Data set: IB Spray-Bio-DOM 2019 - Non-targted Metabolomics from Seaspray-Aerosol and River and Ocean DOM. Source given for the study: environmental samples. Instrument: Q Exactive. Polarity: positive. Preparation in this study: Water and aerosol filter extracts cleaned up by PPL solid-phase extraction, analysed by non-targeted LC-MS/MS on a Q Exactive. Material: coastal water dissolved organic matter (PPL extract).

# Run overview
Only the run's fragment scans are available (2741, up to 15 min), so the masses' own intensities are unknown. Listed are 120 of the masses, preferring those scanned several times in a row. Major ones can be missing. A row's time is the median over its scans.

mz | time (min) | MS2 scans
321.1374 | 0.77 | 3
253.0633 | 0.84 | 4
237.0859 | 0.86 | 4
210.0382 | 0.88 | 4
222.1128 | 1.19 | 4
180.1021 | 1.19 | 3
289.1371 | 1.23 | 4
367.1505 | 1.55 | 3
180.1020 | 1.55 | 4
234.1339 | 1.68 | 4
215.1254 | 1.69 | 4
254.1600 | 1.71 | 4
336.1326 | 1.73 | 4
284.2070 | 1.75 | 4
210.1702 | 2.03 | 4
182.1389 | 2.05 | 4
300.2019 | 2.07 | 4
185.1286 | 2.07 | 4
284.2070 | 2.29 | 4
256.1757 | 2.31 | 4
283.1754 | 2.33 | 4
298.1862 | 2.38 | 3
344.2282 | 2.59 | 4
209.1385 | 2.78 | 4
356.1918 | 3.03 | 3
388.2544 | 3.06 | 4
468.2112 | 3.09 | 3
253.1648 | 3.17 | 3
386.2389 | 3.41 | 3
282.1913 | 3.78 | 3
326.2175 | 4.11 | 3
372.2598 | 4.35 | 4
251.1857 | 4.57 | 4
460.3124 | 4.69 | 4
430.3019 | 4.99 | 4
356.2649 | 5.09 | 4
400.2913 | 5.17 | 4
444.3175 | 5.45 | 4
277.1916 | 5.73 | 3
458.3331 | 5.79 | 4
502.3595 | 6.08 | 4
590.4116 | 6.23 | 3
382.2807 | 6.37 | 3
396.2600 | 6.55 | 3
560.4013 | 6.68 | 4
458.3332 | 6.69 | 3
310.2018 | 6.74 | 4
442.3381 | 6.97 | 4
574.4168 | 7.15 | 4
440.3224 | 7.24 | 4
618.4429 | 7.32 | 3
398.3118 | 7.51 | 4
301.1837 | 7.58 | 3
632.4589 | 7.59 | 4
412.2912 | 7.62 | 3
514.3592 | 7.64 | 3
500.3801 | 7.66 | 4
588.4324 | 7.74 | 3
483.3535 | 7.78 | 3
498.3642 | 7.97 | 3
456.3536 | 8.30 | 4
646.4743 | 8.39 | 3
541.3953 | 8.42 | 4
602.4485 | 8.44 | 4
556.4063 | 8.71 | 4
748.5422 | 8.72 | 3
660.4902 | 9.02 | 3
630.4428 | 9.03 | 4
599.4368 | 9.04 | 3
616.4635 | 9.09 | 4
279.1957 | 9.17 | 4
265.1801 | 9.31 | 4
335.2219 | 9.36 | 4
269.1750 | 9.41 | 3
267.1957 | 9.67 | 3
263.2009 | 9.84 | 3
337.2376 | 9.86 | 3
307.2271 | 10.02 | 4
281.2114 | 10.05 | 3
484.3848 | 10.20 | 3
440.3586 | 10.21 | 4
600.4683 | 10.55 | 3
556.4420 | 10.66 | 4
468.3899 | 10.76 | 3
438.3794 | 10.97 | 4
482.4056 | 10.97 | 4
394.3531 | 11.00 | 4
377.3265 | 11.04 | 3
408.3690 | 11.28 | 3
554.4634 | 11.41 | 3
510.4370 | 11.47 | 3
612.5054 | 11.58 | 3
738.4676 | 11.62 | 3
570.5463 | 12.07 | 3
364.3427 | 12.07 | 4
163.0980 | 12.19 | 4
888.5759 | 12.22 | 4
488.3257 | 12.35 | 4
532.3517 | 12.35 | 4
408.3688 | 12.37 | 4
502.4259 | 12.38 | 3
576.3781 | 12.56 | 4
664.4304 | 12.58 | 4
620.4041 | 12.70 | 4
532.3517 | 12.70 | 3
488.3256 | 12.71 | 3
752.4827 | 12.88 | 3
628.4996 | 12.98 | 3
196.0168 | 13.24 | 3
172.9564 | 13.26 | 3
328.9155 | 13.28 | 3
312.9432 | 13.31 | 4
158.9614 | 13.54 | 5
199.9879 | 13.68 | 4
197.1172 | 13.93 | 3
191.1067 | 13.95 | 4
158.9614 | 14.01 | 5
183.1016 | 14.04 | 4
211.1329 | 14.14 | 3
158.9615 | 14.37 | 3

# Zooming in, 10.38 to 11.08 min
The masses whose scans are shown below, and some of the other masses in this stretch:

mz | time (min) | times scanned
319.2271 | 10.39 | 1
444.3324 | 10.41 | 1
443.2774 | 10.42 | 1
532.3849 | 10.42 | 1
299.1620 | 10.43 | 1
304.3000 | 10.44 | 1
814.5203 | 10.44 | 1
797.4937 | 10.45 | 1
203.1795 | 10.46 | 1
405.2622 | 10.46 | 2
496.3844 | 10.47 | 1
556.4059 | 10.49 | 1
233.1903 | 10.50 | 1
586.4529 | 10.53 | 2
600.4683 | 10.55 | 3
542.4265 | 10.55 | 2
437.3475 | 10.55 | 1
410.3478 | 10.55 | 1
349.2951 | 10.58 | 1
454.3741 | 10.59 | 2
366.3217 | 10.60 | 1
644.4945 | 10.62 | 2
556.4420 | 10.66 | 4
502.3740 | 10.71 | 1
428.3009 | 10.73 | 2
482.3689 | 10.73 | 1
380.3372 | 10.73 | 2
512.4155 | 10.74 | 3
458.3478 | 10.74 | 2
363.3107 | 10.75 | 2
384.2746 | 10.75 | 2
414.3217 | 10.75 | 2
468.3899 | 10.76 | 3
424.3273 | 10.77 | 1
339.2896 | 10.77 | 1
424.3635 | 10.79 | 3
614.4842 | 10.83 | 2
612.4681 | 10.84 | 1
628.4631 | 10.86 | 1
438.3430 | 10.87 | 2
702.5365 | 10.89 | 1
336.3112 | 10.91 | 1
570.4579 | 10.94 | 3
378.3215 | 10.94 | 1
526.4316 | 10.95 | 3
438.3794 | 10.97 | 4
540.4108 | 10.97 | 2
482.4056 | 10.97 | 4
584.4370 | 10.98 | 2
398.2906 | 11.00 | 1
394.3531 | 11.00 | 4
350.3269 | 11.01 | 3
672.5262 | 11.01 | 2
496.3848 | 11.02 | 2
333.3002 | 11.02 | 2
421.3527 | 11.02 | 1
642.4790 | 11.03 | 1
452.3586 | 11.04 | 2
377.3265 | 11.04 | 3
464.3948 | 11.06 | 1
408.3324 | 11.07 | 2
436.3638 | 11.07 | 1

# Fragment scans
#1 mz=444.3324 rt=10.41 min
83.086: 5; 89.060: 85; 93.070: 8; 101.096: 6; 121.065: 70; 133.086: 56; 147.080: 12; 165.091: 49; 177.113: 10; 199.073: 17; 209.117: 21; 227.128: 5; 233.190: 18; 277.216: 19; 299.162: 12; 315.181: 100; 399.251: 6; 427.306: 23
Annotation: [M+NH4]+ of C24H42O6, probably CC(C)(C)CC(C)(C)c1ccc(OCCOCCOCCOCCOCCO)cc1. Class: Benzene and substituted derivatives.
Annotated peaks: m/z 427.306 C24H43O6+ | m/z 315.181 C16H27O6+ | m/z 233.190 C16H25O+ | m/z 227.128 C12H19O4+ | m/z 209.117 C12H17O3+ | m/z 165.091 C10H13O2+ | m/z 147.080 C10H11O+ | m/z 121.065 C8H9O+ | m/z 101.096 C6H13O+ | m/z 93.070 C7H9+ | m/z 83.086 C6H11+
Chance of each structure for C24H42O6 [M+NH4]+: CC(C)(C)CC(C)(C)c1ccc(OCCOCCOCCOCCOCCO)cc1 75% | not listed 25%

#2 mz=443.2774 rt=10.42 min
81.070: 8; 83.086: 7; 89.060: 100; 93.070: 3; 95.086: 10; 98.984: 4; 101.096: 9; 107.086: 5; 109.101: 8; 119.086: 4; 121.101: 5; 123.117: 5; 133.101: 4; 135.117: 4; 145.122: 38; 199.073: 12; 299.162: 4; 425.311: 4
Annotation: Tentative composition C20H44O8P+.
Annotated peaks: m/z 199.073 C6H16O5P+ | m/z 145.122 C8H17O2+ | m/z 123.117 C9H15+ | m/z 121.101 C9H13+ | m/z 109.101 C8H13+ | m/z 107.086 C8H11+ | m/z 101.096 C6H13O+ | m/z 95.086 C7H11+ | m/z 89.060 C4H9O2+ | m/z 83.086 C6H11+ | m/z 81.070 C6H9+

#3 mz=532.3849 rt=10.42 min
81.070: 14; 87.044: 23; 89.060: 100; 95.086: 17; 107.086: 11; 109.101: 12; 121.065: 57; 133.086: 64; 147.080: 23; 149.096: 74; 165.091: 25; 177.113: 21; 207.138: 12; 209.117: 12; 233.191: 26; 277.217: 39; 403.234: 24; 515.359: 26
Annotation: [M+NH4]+ of C28H50O8; a weak lead is CC(C)(C)CC(C)(C)c1ccc(OCCOCCOCCOCCOCCOCCOCCO)cc1 or something close to it.
Annotated peaks: m/z 515.359 C28H51O8+ | m/z 403.234 C20H35O8+ | m/z 277.217 C18H29O2+ | m/z 233.191 C16H25O+ | m/z 209.117 C12H17O3+ | m/z 207.138 C13H19O2+ | m/z 165.091 C10H13O2+ | m/z 149.096 C10H13O+ | m/z 147.080 C10H11O+ | m/z 121.065 C8H9O+ | m/z 109.101 C8H13+ | m/z 107.086 C8H11+ | m/z 95.086 C7H11+ | m/z 87.044 C4H7O2+ | m/z 81.070 C6H9+
Chance of each structure for C28H50O8 [M+NH4]+: CC(C)(C)CC(C)(C)c1ccc(OCCOCCOCCOCCOCCOCCOCCO)cc1 34% | not listed 66%

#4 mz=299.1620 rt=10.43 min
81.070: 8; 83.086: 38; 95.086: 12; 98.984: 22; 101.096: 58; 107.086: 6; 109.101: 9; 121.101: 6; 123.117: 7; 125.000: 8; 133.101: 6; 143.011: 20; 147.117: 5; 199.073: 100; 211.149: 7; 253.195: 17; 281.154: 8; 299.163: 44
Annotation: Likely Bis(2-butoxyethyl) hydrogen phosphate, CCCCOCCOP(=O)(O)OCCOCCCC or a close isomer (C12H27O6P, [M+H]+). Class: Organic phosphoric acids and derivatives.
Annotated peaks: m/z 299.163 precursor | m/z 199.073 C6H16O5P+ | m/z 147.117 C11H15+ | m/z 143.011 C2H8O5P+ | m/z 125.000 C2H6O4P+ | m/z 123.117 C9H15+ | m/z 121.101 C9H13+ | m/z 109.101 C8H13+ | m/z 107.086 C8H11+ | m/z 101.096 C6H13O+ | m/z 98.984 H4O4P+ | m/z 95.086 C7H11+ | m/z 83.086 C6H11+ | m/z 81.070 C6H9+
Chance of each structure for C12H27O6P [M+H]+: Bis(2-butoxyethyl) hydrogen phosphate, CCCCOCCOP(=O)(O)OCCOCCCC 31% | not listed 69%

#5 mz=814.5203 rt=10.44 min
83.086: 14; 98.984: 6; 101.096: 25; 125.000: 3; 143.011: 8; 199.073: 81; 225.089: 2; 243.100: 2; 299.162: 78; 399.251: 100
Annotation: [2M+NH4]+ of C18H39O7P, probably Tri(butoxyethyl)phosphate, CCCCOCCOP(=O)(OCCOCCCC)OCCOCCCC. Another ion of the same compound would help confirm this.
Annotated peaks: m/z 399.251 C18H40O7P+ | m/z 299.162 C12H28O6P+ | m/z 199.073 C6H16O5P+ | m/z 143.011 C2H8O5P+ | m/z 101.096 C6H13O+ | m/z 98.984 H4O4P+ | m/z 83.086 C6H11+

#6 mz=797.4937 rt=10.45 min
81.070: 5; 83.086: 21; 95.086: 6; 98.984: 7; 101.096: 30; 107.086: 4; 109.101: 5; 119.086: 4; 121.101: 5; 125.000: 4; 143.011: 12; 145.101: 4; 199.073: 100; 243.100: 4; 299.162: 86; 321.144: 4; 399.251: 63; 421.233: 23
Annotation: Elutes with scan 5, and together they fit one molecule, C18H39O7P, as [2M+NH4]+ there and [2M+H]+ here. That would make the ion C36H79O14P2+.
Annotated peaks: m/z 399.251 C18H40O7P+ | m/z 299.162 C12H28O6P+ | m/z 243.100 C8H20O6P+ | m/z 199.073 C6H16O5P+ | m/z 143.011 C2H8O5P+ | m/z 121.101 C9H13+ | m/z 119.086 C9H11+ | m/z 109.101 C8H13+ | m/z 107.086 C8H11+ | m/z 101.096 C6H13O+ | m/z 98.984 H4O4P+ | m/z 95.086 C7H11+ | m/z 83.086 C6H11+ | m/z 81.070 C6H9+

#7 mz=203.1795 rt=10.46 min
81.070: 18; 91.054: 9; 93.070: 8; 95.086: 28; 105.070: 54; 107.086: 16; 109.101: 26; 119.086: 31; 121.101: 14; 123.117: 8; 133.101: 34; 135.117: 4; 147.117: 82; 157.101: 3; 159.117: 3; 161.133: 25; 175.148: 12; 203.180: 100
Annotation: The ion is C15H23+.
Annotated peaks: m/z 203.180 precursor | m/z 175.148 C13H19+ | m/z 161.133 C12H17+ | m/z 147.117 C11H15+ | m/z 135.117 C10H15+ | m/z 123.117 C9H15+ | m/z 121.101 C9H13+ | m/z 119.086 C9H11+ | m/z 109.101 C8H13+ | m/z 107.086 C8H11+ | m/z 105.070 C8H9+ | m/z 95.086 C7H11+ | m/z 93.070 C7H9+ | m/z 91.054 C7H7+ | m/z 81.070 C6H9+

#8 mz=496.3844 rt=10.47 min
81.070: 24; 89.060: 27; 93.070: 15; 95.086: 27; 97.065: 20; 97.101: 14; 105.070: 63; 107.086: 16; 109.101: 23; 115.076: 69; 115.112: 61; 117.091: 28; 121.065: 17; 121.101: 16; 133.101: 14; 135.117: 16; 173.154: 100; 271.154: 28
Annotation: Tentative composition C25H54NO8+. This spectrum alone may not be enough to confirm it.
Annotated peaks: m/z 271.154 C14H23O5+ | m/z 173.154 C10H21O2+ | m/z 135.117 C10H15+ | m/z 121.101 C9H13+ | m/z 121.065 C8H9O+ | m/z 117.091 C6H13O2+ | m/z 115.112 C7H15O+ | m/z 115.076 C6H11O2+ | m/z 109.101 C8H13+ | m/z 107.086 C8H11+ | m/z 105.070 C8H9+ | m/z 97.101 C7H13+ | m/z 97.065 C6H9O+ | m/z 95.086 C7H11+ | m/z 93.070 C7H9+ | m/z 89.060 C4H9O2+ | m/z 81.070 C6H9+

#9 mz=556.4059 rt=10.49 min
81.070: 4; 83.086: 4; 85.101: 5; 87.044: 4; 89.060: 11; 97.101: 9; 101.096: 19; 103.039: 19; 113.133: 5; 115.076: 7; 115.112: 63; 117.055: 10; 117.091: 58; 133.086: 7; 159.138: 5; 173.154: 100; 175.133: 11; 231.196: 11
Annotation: Ion C27H58NO10+, likely [M+NH4]+ of C27H54O10; structure open. This scan alone may not settle the call.
Annotated peaks: m/z 231.196 C13H27O3+ | m/z 175.133 C9H19O3+ | m/z 173.154 C10H21O2+ | m/z 159.138 C9H19O2+ | m/z 117.091 C6H13O2+ | m/z 117.055 C5H9O3+ | m/z 115.112 C7H15O+ | m/z 115.076 C6H11O2+ | m/z 113.133 C8H17+ | m/z 103.039 C4H7O3+ | m/z 101.096 C6H13O+ | m/z 97.101 C7H13+ | m/z 89.060 C4H9O2+ | m/z 87.044 C4H7O2+ | m/z 85.101 C6H13+ | m/z 83.086 C6H11+ | m/z 81.070 C6H9+
Chance of each structure for C27H54O10 [M+NH4]+: CCCCCCCCCCOCCOCCOCCOCCOCCOCCOCCOCC(=O)OC 48% | not listed 52%

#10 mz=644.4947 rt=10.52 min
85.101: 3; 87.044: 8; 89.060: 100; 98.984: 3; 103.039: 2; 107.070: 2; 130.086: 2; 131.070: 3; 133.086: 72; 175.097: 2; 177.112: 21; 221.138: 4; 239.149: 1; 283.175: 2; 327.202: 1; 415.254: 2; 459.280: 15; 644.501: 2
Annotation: Ion C32H70NO11+, likely [M+NH4]+ of C32H66O11; structure open. Class: Organooxygen compounds.
Annotated peaks: m/z 644.501 precursor | m/z 459.280 C20H43O11+ | m/z 177.112 C8H17O4+ | m/z 89.060 C4H9O2+ | m/z 87.044 C4H7O2+
Chance of each structure for C32H66O11 [M+NH4]+: CCCCCCCCCCCCOCCOCCOCCOCCOCCOCCOCCOCCOCCOCCO 37% | CC(C)CC(C)CC(CC(C)C)OCCOCCOCCOCCOCCOCCOCCOCCOCCOCCO 6% | CCCCCCCCCCC(C)OCCOCCOCCOCCOCCOCCOCCOCCOCCOCCO (in silico) 4% | not listed 53%

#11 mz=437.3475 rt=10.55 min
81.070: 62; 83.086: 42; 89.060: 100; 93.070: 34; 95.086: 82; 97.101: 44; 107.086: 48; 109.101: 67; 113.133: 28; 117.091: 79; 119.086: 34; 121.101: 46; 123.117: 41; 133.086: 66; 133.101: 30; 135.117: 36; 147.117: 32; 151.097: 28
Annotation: The ion is C23H49O7+. Another ion of the same compound would help confirm this.
Annotated peaks: m/z 151.097 C6H15O4+ | m/z 147.117 C11H15+ | m/z 135.117 C10H15+ | m/z 123.117 C9H15+ | m/z 121.101 C9H13+ | m/z 119.086 C9H11+ | m/z 117.091 C6H13O2+ | m/z 113.133 C8H17+ | m/z 109.101 C8H13+ | m/z 107.086 C8H11+ | m/z 97.101 C7H13+ | m/z 95.086 C7H11+ | m/z 93.070 C7H9+ | m/z 89.060 C4H9O2+ | m/z 83.086 C6H11+ | m/z 81.070 C6H9+

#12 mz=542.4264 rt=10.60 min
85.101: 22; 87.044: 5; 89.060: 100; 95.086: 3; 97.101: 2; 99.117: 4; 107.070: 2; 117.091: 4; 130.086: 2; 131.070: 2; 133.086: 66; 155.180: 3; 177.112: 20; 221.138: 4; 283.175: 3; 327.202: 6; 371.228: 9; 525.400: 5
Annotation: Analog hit: Polidocanol | CCCCCCCCCCCCOCCOCCOCCOCCOCCOCCOCCOCCOCCO | [M+NH4]+ | delta -58.0419 | -C3H6O. Ion C27H60NO9+, neutral C27H56O9. The scaffold is a hypothesis.
Annotated peaks: m/z 525.400 C27H57O9+ | m/z 371.228 C16H35O9+ | m/z 327.202 C14H31O8+ | m/z 283.175 C12H27O7+ | m/z 221.138 C10H21O5+ | m/z 177.112 C8H17O4+ | m/z 155.180 C11H23+ | m/z 131.070 C6H11O3+ | m/z 117.091 C6H13O2+ | m/z 107.070 C4H11O3+ | m/z 99.117 C7H15+ | m/z 97.101 C7H13+ | m/z 89.060 C4H9O2+ | m/z 87.044 C4H7O2+ | m/z 85.101 C6H13+

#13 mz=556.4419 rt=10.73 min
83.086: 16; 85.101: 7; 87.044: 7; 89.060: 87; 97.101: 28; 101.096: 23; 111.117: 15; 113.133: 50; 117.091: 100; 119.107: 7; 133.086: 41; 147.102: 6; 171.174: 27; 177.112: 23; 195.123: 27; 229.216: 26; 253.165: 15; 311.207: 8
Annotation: Ion C28H62NO9+, likely [M+NH4]+ of C28H58O9; structure open. Class: Organooxygen compounds.
Annotated peaks: m/z 311.207 C14H31O7+ | m/z 253.165 C11H25O6+ | m/z 229.216 C14H29O2+ | m/z 195.123 C8H19O5+ | m/z 177.112 C8H17O4+ | m/z 171.174 C11H23O+ | m/z 147.102 C7H15O3+ | m/z 119.107 C6H15O2+ | m/z 117.091 C6H13O2+ | m/z 113.133 C8H17+ | m/z 111.117 C8H15+ | m/z 101.096 C6H13O+ | m/z 97.101 C7H13+ | m/z 89.060 C4H9O2+ | m/z 87.044 C4H7O2+ | m/z 85.101 C6H13+ | m/z 83.086 C6H11+
Chance of each structure for C28H58O9 [M+NH4]+: CCCCCCCCOCC(C)OCC(C)OCC(C)OCC(C)OCCOCCOCCOCCO (in silico) 21% | not listed 79%

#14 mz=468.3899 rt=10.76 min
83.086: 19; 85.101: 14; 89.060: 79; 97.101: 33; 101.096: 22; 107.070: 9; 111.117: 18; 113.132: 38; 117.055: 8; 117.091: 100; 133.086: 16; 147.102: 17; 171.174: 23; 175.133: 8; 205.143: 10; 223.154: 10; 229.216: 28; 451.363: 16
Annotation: Ion C24H54NO7+, likely [M+NH4]+ of C24H50O7; structure open. Class: Organooxygen compounds.
Annotated peaks: m/z 451.363 C24H51O7+ | m/z 229.216 C14H29O2+ | m/z 223.154 C10H23O5+ | m/z 205.143 C10H21O4+ | m/z 175.133 C9H19O3+ | m/z 171.174 C11H23O+ | m/z 147.102 C7H15O3+ | m/z 117.091 C6H13O2+ | m/z 117.055 C5H9O3+ | m/z 113.132 C8H17+ | m/z 111.117 C8H15+ | m/z 107.070 C4H11O3+ | m/z 101.096 C6H13O+ | m/z 97.101 C7H13+ | m/z 85.101 C6H13+ | m/z 83.086 C6H11+
Chance of each structure for C24H50O7 [M+NH4]+: CCCCCCCCOCC(C)OCC(C)OCC(C)OCC(C)OCCOCCO (in silico) 12% | Hexaethylene glycol monododecyl ether, CCCCCCCCCCCCOCCOCCOCCOCCOCCOCCO 4% | not listed 84%

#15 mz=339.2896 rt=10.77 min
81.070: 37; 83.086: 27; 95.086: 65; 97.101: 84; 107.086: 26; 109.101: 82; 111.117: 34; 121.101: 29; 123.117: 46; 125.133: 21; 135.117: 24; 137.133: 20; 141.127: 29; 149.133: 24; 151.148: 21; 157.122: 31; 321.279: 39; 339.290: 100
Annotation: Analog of FA 18:2; mass difference +58.0419, +C3H6O. That gives C21H38O3 ([M+H]+). The link is tentative.
Annotated peaks: m/z 339.290 precursor | m/z 321.279 C21H37O2+ | m/z 157.122 C9H17O2+ | m/z 151.148 C11H19+ | m/z 149.133 C11H17+ | m/z 141.127 C9H17O+ | m/z 137.133 C10H17+ | m/z 135.117 C10H15+ | m/z 125.133 C9H17+ | m/z 123.117 C9H15+ | m/z 121.101 C9H13+ | m/z 111.117 C8H15+ | m/z 109.101 C8H13+ | m/z 107.086 C8H11+ | m/z 97.101 C7H13+ | m/z 95.086 C7H11+ | m/z 83.086 C6H11+ | m/z 81.070 C6H9+

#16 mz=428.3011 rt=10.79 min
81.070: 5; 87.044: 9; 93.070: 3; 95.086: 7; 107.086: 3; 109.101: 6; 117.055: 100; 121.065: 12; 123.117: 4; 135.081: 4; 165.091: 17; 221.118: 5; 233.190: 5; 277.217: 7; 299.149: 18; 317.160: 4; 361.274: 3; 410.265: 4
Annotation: Ion C23H42NO6+, likely [M+NH4]+ of C23H38O6; structure open. Class: Benzene and substituted derivatives.
Annotated peaks: m/z 299.149 C15H23O6+ | m/z 277.217 C18H29O2+ | m/z 233.190 C16H25O+ | m/z 221.118 C13H17O3+ | m/z 165.091 C10H13O2+ | m/z 135.081 C9H11O+ | m/z 123.117 C9H15+ | m/z 121.065 C8H9O+ | m/z 117.055 C5H9O3+ | m/z 109.101 C8H13+ | m/z 95.086 C7H11+ | m/z 87.044 C4H7O2+ | m/z 81.070 C6H9+
Chance of each structure for C23H38O6 [M+NH4]+: COC(=O)COCCOCCOCCOc1ccc(C(C)(C)CC(C)(C)C)cc1 (in silico) 20% | CCCCCCCCc1ccc(OCCOCCOCCOCC(=O)OC)cc1 4% | not listed 76%

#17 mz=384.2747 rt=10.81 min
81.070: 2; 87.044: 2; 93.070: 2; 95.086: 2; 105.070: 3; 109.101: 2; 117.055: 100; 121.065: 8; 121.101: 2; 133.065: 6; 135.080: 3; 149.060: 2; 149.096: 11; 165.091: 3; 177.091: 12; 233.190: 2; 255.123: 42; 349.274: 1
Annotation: Ion C21H38NO5+, likely [M+NH4]+ of C21H34O5; structure open. Class: Benzene and substituted derivatives.
Annotated peaks: m/z 255.123 C13H19O5+ | m/z 177.091 C11H13O2+ | m/z 149.096 C10H13O+ | m/z 133.065 C9H9O+ | m/z 121.065 C8H9O+ | m/z 117.055 C5H9O3+
Chance of each structure for C21H34O5 [M+NH4]+: COC(=O)COCCOCCOc1ccc(C(C)(C)CC(C)(C)C)cc1 (in silico) 17% | not listed 83%

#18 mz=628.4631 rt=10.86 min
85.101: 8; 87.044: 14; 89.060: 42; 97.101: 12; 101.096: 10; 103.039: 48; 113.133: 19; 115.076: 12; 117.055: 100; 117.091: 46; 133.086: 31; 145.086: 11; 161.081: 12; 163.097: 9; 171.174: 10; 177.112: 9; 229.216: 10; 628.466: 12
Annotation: Ion C31H66NO11+, likely [M+NH4]+ of C31H62O11; structure open. Class: Carboxylic acids and derivatives.
Annotated peaks: m/z 628.466 precursor | m/z 229.216 C14H29O2+ | m/z 177.112 C8H17O4+ | m/z 171.174 C11H23O+ | m/z 163.097 C7H15O4+ | m/z 161.081 C7H13O4+ | m/z 145.086 C7H13O3+ | m/z 117.091 C6H13O2+ | m/z 117.055 C5H9O3+ | m/z 115.076 C6H11O2+ | m/z 113.133 C8H17+ | m/z 103.039 C4H7O3+ | m/z 101.096 C6H13O+ | m/z 97.101 C7H13+ | m/z 89.060 C4H9O2+ | m/z 87.044 C4H7O2+ | m/z 85.101 C6H13+
Chance of each structure for C31H62O11 [M+NH4]+: CCCCCCCCCCCCOCCOCCOCCOCCOCCOCCOCCOCCOCC(=O)OC 10% | not listed 90%

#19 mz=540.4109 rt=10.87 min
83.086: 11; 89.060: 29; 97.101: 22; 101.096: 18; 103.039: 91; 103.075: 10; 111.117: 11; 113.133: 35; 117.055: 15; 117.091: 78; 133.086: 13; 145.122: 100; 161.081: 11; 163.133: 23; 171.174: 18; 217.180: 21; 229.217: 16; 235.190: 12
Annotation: Ion C27H58NO9+, likely [M+NH4]+ of C27H54O9; structure open. Class: Carboxylic acids and derivatives.
Annotated peaks: m/z 235.190 C12H27O4+ | m/z 229.217 C14H29O2+ | m/z 217.180 C12H25O3+ | m/z 171.174 C11H23O+ | m/z 163.133 C8H19O3+ | m/z 161.081 C7H13O4+ | m/z 145.122 C8H17O2+ | m/z 117.091 C6H13O2+ | m/z 117.055 C5H9O3+ | m/z 113.133 C8H17+ | m/z 111.117 C8H15+ | m/z 103.075 C5H11O2+ | m/z 103.039 C4H7O3+ | m/z 101.096 C6H13O+ | m/z 97.101 C7H13+ | m/z 89.060 C4H9O2+ | m/z 83.086 C6H11+
Chance of each structure for C27H54O9 [M+NH4]+: CCCCCCCCCCCCCOCCOCCOCCOCCOCCOCCOCC(=O)O 26% | not listed 74%

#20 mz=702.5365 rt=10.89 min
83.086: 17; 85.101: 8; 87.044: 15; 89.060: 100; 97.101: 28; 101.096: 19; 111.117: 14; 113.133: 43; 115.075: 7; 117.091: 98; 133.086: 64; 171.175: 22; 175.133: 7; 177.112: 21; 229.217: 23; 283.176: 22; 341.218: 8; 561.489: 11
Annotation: Ion C35H76NO12+, likely [M+NH4]+ of C35H72O12; structure open. Class: Organooxygen compounds.
Annotated peaks: m/z 341.218 C15H33O8+ | m/z 283.176 C12H27O7+ | m/z 229.217 C14H29O2+ | m/z 177.112 C8H17O4+ | m/z 175.133 C9H19O3+ | m/z 171.175 C11H23O+ | m/z 117.091 C6H13O2+ | m/z 115.075 C6H11O2+ | m/z 113.133 C8H17+ | m/z 111.117 C8H15+ | m/z 101.096 C6H13O+ | m/z 97.101 C7H13+ | m/z 89.060 C4H9O2+ | m/z 87.044 C4H7O2+ | m/z 85.101 C6H13+ | m/z 83.086 C6H11+
Chance of each structure for C35H72O12 [M+NH4]+: CCCCCCCCOCC(C)OCC(C)OCC(C)OCC(C)OCC(C)OCCOCCOCCOCCOCCOCCO (in silico) 14% | not listed 86%

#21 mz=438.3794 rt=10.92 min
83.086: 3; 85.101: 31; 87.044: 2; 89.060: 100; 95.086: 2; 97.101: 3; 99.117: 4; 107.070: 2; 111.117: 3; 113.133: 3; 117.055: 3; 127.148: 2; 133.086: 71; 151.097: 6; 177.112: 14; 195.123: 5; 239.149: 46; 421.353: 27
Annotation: Ion C23H52NO6+, likely [M+NH4]+ of C23H48O6; structure open. Class: Organooxygen compounds.
Annotated peaks: m/z 421.353 C23H49O6+ | m/z 239.149 C10H23O6+ | m/z 195.123 C8H19O5+ | m/z 151.097 C6H15O4+ | m/z 99.117 C7H15+ | m/z 85.101 C6H13+

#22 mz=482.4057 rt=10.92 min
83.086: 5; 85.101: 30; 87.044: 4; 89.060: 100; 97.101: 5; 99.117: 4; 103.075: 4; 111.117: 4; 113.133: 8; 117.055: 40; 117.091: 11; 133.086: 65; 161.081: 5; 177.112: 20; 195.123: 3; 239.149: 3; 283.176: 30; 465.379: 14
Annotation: Ion C25H56NO7+, likely [M+NH4]+ of C25H52O7; structure open. Class: Organooxygen compounds.
Annotated peaks: m/z 465.379 C25H53O7+ | m/z 283.176 C12H27O7+ | m/z 161.081 C7H13O4+ | m/z 117.091 C6H13O2+ | m/z 117.055 C5H9O3+ | m/z 113.133 C8H17+ | m/z 111.117 C8H15+ | m/z 97.101 C7H13+ | m/z 87.044 C4H7O2+ | m/z 85.101 C6H13+ | m/z 83.086 C6H11+

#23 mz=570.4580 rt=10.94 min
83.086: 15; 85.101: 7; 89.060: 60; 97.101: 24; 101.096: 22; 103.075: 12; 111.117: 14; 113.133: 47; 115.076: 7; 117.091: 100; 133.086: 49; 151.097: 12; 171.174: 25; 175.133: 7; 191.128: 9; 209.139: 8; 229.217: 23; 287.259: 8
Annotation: Ion C29H64NO9+, likely [M+NH4]+ of C29H60O9; structure open. Class: Organooxygen compounds.
Annotated peaks: m/z 287.259 C17H35O3+ | m/z 229.217 C14H29O2+ | m/z 209.139 C9H21O5+ | m/z 191.128 C9H19O4+ | m/z 175.133 C9H19O3+ | m/z 171.174 C11H23O+ | m/z 151.097 C6H15O4+ | m/z 117.091 C6H13O2+ | m/z 115.076 C6H11O2+ | m/z 113.133 C8H17+ | m/z 111.117 C8H15+ | m/z 103.075 C5H11O2+ | m/z 101.096 C6H13O+ | m/z 97.101 C7H13+ | m/z 89.060 C4H9O2+ | m/z 85.101 C6H13+ | m/z 83.086 C6H11+
Chance of each structure for C29H60O9 [M+NH4]+: CCCCCCCCOCC(C)OCC(C)OCC(C)OCC(C)OCC(C)OCCOCCOCCO (in silico) 12% | CCCCCCCCCCCOCC(C)OCC(C)OCCOCCOCCOCCOCCOCCO 6% | not listed 82%

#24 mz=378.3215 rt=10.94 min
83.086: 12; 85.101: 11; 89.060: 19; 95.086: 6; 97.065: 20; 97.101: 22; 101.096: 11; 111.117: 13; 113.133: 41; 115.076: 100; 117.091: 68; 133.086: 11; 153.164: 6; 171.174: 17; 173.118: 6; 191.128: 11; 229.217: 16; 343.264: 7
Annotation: Ion C20H44NO5+, likely [M+NH4]+ of C20H40O5; structure open.
Annotated peaks: m/z 229.217 C14H29O2+ | m/z 191.128 C9H19O4+ | m/z 173.118 C9H17O3+ | m/z 171.174 C11H23O+ | m/z 153.164 C11H21+ | m/z 117.091 C6H13O2+ | m/z 115.076 C6H11O2+ | m/z 113.133 C8H17+ | m/z 111.117 C8H15+ | m/z 101.096 C6H13O+ | m/z 97.101 C7H13+ | m/z 97.065 C6H9O+ | m/z 95.086 C7H11+ | m/z 85.101 C6H13+ | m/z 83.086 C6H11+

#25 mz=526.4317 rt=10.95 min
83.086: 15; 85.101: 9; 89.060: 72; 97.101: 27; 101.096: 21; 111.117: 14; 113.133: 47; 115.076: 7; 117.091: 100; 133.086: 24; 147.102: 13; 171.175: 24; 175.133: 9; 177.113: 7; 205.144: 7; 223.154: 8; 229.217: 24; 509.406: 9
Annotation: Ion C27H60NO8+, likely [M+NH4]+ of C27H56O8; structure open. Class: Organooxygen compounds.
Annotated peaks: m/z 509.406 C27H57O8+ | m/z 229.217 C14H29O2+ | m/z 223.154 C10H23O5+ | m/z 205.144 C10H21O4+ | m/z 175.133 C9H19O3+ | m/z 171.175 C11H23O+ | m/z 147.102 C7H15O3+ | m/z 117.091 C6H13O2+ | m/z 115.076 C6H11O2+ | m/z 113.133 C8H17+ | m/z 111.117 C8H15+ | m/z 101.096 C6H13O+ | m/z 97.101 C7H13+ | m/z 85.101 C6H13+ | m/z 83.086 C6H11+
Chance of each structure for C27H56O8 [M+NH4]+: CCCCCCCCOCC(C)OCC(C)OCC(C)OCC(C)OCC(C)OCCOCCO (in silico) 12% | not listed 88%

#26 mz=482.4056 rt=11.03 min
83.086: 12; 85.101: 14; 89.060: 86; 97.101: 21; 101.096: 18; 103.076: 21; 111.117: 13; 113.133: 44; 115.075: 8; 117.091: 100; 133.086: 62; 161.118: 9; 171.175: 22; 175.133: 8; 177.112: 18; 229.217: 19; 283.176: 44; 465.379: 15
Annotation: Ion C25H56NO7+, likely [M+NH4]+ of C25H52O7; structure open.
Annotated peaks: m/z 465.379 C25H53O7+ | m/z 283.176 C12H27O7+ | m/z 229.217 C14H29O2+ | m/z 175.133 C9H19O3+ | m/z 171.175 C11H23O+ | m/z 161.118 C8H17O3+ | m/z 117.091 C6H13O2+ | m/z 115.075 C6H11O2+ | m/z 113.133 C8H17+ | m/z 111.117 C8H15+ | m/z 103.076 C5H11O2+ | m/z 101.096 C6H13O+ | m/z 97.101 C7H13+ | m/z 85.101 C6H13+ | m/z 83.086 C6H11+
Chance of each structure for C25H52O7 [M+NH4]+: CCCCCCCCCCCCCOCCOCCOCCOCCOCCOCCO 9% | CCCCCCCCCCOCC(C)OCC(C)OCC(C)OCCOCCOCCO (in silico) 3% | not listed 88%

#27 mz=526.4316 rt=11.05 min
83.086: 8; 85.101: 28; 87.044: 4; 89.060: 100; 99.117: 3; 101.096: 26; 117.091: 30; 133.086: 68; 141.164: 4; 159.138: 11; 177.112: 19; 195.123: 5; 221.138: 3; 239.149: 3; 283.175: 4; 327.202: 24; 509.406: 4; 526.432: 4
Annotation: Ion C27H60NO8+, likely [M+NH4]+ of C27H56O8; structure open. Class: Organooxygen compounds.
Annotated peaks: m/z 526.432 precursor | m/z 327.202 C14H31O8+ | m/z 195.123 C8H19O5+ | m/z 159.138 C9H19O2+ | m/z 141.164 C10H21+ | m/z 117.091 C6H13O2+ | m/z 101.096 C6H13O+ | m/z 85.101 C6H13+ | m/z 83.086 C6H11+
Chance of each structure for C27H56O8 [M+NH4]+: CCCCCCCCCCCCCOCCOCCOCCOCCOCCOCCOCCO 19% | CCCCCCCCCCCC(C)OCCOCCOCCOCCOCCOCCOCCO (in silico) 10% | not listed 71%

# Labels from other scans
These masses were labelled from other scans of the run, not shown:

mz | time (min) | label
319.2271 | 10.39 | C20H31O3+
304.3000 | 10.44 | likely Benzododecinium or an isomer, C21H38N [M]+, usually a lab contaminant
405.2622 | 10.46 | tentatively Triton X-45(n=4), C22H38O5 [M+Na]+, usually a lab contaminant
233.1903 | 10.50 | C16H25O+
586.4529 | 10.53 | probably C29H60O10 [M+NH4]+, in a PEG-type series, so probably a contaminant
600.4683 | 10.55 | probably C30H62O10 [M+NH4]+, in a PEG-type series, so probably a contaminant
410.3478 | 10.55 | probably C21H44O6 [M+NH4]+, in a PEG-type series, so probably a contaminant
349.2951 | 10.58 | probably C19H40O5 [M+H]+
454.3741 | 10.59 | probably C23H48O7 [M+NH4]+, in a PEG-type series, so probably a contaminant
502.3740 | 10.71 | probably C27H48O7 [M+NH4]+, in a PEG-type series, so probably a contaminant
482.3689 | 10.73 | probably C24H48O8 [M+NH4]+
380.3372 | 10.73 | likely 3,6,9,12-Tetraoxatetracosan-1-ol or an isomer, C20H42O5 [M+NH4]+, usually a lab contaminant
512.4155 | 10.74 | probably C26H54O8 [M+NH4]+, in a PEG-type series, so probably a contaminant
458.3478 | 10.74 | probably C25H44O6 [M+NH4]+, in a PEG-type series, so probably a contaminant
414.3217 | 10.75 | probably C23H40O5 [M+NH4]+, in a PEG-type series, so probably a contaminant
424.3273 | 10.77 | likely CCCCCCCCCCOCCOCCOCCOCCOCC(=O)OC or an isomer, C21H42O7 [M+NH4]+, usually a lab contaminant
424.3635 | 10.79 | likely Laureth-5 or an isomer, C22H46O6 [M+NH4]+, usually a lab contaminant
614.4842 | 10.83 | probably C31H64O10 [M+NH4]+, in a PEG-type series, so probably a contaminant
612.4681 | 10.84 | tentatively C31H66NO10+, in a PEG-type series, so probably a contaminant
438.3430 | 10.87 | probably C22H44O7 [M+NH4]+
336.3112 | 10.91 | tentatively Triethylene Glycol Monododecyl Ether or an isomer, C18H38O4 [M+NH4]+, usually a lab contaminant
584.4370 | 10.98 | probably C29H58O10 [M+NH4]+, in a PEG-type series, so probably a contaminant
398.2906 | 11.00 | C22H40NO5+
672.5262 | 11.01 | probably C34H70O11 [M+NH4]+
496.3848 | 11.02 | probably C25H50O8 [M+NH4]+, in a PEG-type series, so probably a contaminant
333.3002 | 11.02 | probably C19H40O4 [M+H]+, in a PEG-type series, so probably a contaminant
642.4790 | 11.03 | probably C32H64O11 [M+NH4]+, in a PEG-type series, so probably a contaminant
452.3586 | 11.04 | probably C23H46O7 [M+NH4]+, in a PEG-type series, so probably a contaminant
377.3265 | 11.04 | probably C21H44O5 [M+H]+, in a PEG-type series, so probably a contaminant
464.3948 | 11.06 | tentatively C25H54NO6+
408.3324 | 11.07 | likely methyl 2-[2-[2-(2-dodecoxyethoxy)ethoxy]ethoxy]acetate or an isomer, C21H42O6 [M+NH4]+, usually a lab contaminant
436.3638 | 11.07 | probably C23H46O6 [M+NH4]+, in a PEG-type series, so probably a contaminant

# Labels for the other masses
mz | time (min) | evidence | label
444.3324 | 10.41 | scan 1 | likely CC(C)(C)CC(C)(C)c1ccc(OCCOCCOCCOCCOCCO)cc1, C24H42O6 [M+NH4]+, usually a lab contaminant
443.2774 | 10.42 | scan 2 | tentatively C20H44O8P+
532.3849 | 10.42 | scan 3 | tentatively CC(C)(C)CC(C)(C)c1ccc(OCCOCCOCCOCCOCCOCCOCCO)cc1 or an isomer, C28H50O8 [M+NH4]+, usually a lab contaminant
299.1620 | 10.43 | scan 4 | likely Bis(2-butoxyethyl) hydrogen phosphate or an isomer, C12H27O6P [M+H]+, usually a lab contaminant
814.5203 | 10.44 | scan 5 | likely Tri(butoxyethyl)phosphate, C18H39O7P [2M+NH4]+, usually a lab contaminant
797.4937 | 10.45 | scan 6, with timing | probably [2M+H]+ of the molecule that gives 814.5203 (likely Tri(butoxyethyl)phosphate), usually a lab contaminant
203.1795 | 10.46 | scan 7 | C15H23+
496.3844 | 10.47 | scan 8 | tentatively C25H54NO8+, in a PEG-type series, so probably a contaminant
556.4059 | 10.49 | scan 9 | probably C27H54O10 [M+NH4]+
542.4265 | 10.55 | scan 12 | probably C27H56O9 [M+NH4]+, in a PEG-type series, so probably a contaminant
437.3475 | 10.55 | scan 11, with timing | probably [M+H]+ of the molecule that gives 454.3741 (C23H48O7), in a PEG-type series, so probably a contaminant
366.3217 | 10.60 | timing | probably [M+NH4]+ of the molecule that gives 349.2951 (C19H40O5)
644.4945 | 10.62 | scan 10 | probably C32H66O11 [M+NH4]+, in a PEG-type series, so probably a contaminant
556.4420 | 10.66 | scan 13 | probably C28H58O9 [M+NH4]+, in a PEG-type series, so probably a contaminant
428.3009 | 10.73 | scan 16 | probably C23H38O6 [M+NH4]+
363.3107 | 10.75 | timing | probably [M+H]+ of the molecule that gives 380.3372 (likely 3,6,9,12-Tetraoxatetracosan-1-ol or an isomer), usually a lab contaminant
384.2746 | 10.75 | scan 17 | probably C21H34O5 [M+NH4]+
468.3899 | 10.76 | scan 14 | probably C24H50O7 [M+NH4]+, in a PEG-type series, so probably a contaminant
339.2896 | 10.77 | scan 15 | probably C21H38O3 [M+H]+
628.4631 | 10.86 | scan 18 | probably C31H62O11 [M+NH4]+, in a PEG-type series, so probably a contaminant
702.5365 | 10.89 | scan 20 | probably C35H72O12 [M+NH4]+, in a PEG-type series, so probably a contaminant
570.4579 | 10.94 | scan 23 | probably C29H60O9 [M+NH4]+, in a PEG-type series, so probably a contaminant
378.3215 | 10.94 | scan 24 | probably C20H40O5 [M+NH4]+, in a PEG-type series, so probably a contaminant
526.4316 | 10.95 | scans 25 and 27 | probably C27H56O8 [M+NH4]+, in a PEG-type series, so probably a contaminant
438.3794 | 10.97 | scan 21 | probably C23H48O6 [M+NH4]+, in a PEG-type series, so probably a contaminant
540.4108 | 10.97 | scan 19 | probably C27H54O9 [M+NH4]+, in a PEG-type series, so probably a contaminant
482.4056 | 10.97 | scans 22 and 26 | probably C25H52O7 [M+NH4]+, in a PEG-type series, so probably a contaminant
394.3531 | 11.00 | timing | probably [M+NH4]+ of the molecule that gives 377.3265 (C21H44O5), in a PEG-type series, so probably a contaminant
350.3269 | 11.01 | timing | probably [M+NH4]+ of the molecule that gives 333.3002 (C19H40O4), in a PEG-type series, so probably a contaminant
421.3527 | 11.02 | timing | probably [M+H]+ of the molecule that gives 438.3794 (C23H48O6), in a PEG-type series, so probably a contaminant

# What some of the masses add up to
- At 10.44 min, 2 masses probably come from one molecule, likely Tri(butoxyethyl)phosphate (C18H39O7P), usually a lab contaminant: 814.5203 [2M+NH4]+ and 797.4937 [2M+H]+.
- At 10.58 min, 2 masses probably come from one molecule, C19H40O5: 349.2951 [M+H]+ and 366.3217 [M+NH4]+.
- At 10.59 min, 2 masses probably come from one molecule, C23H48O7, in a PEG-type series, so probably a contaminant: 454.3741 [M+NH4]+ and 437.3475 [M+H]+.
- At 10.73 min, 2 masses probably come from one molecule, likely 3,6,9,12-Tetraoxatetracosan-1-ol or an isomer (C20H42O5), usually a lab contaminant: 380.3372 [M+NH4]+ and 363.3107 [M+H]+.
- At 10.97 min, 2 masses probably come from one molecule, C23H48O6, in a PEG-type series, so probably a contaminant: 438.3794 [M+NH4]+ and 421.3527 [M+H]+.
- At 11.02 min, 2 masses probably come from one molecule, C19H40O4, in a PEG-type series, so probably a contaminant: 333.3002 [M+H]+ and 350.3269 [M+NH4]+.
- At 11.04 min, 2 masses probably come from one molecule, C21H44O5, in a PEG-type series, so probably a contaminant: 377.3265 [M+H]+ and 394.3531 [M+NH4]+.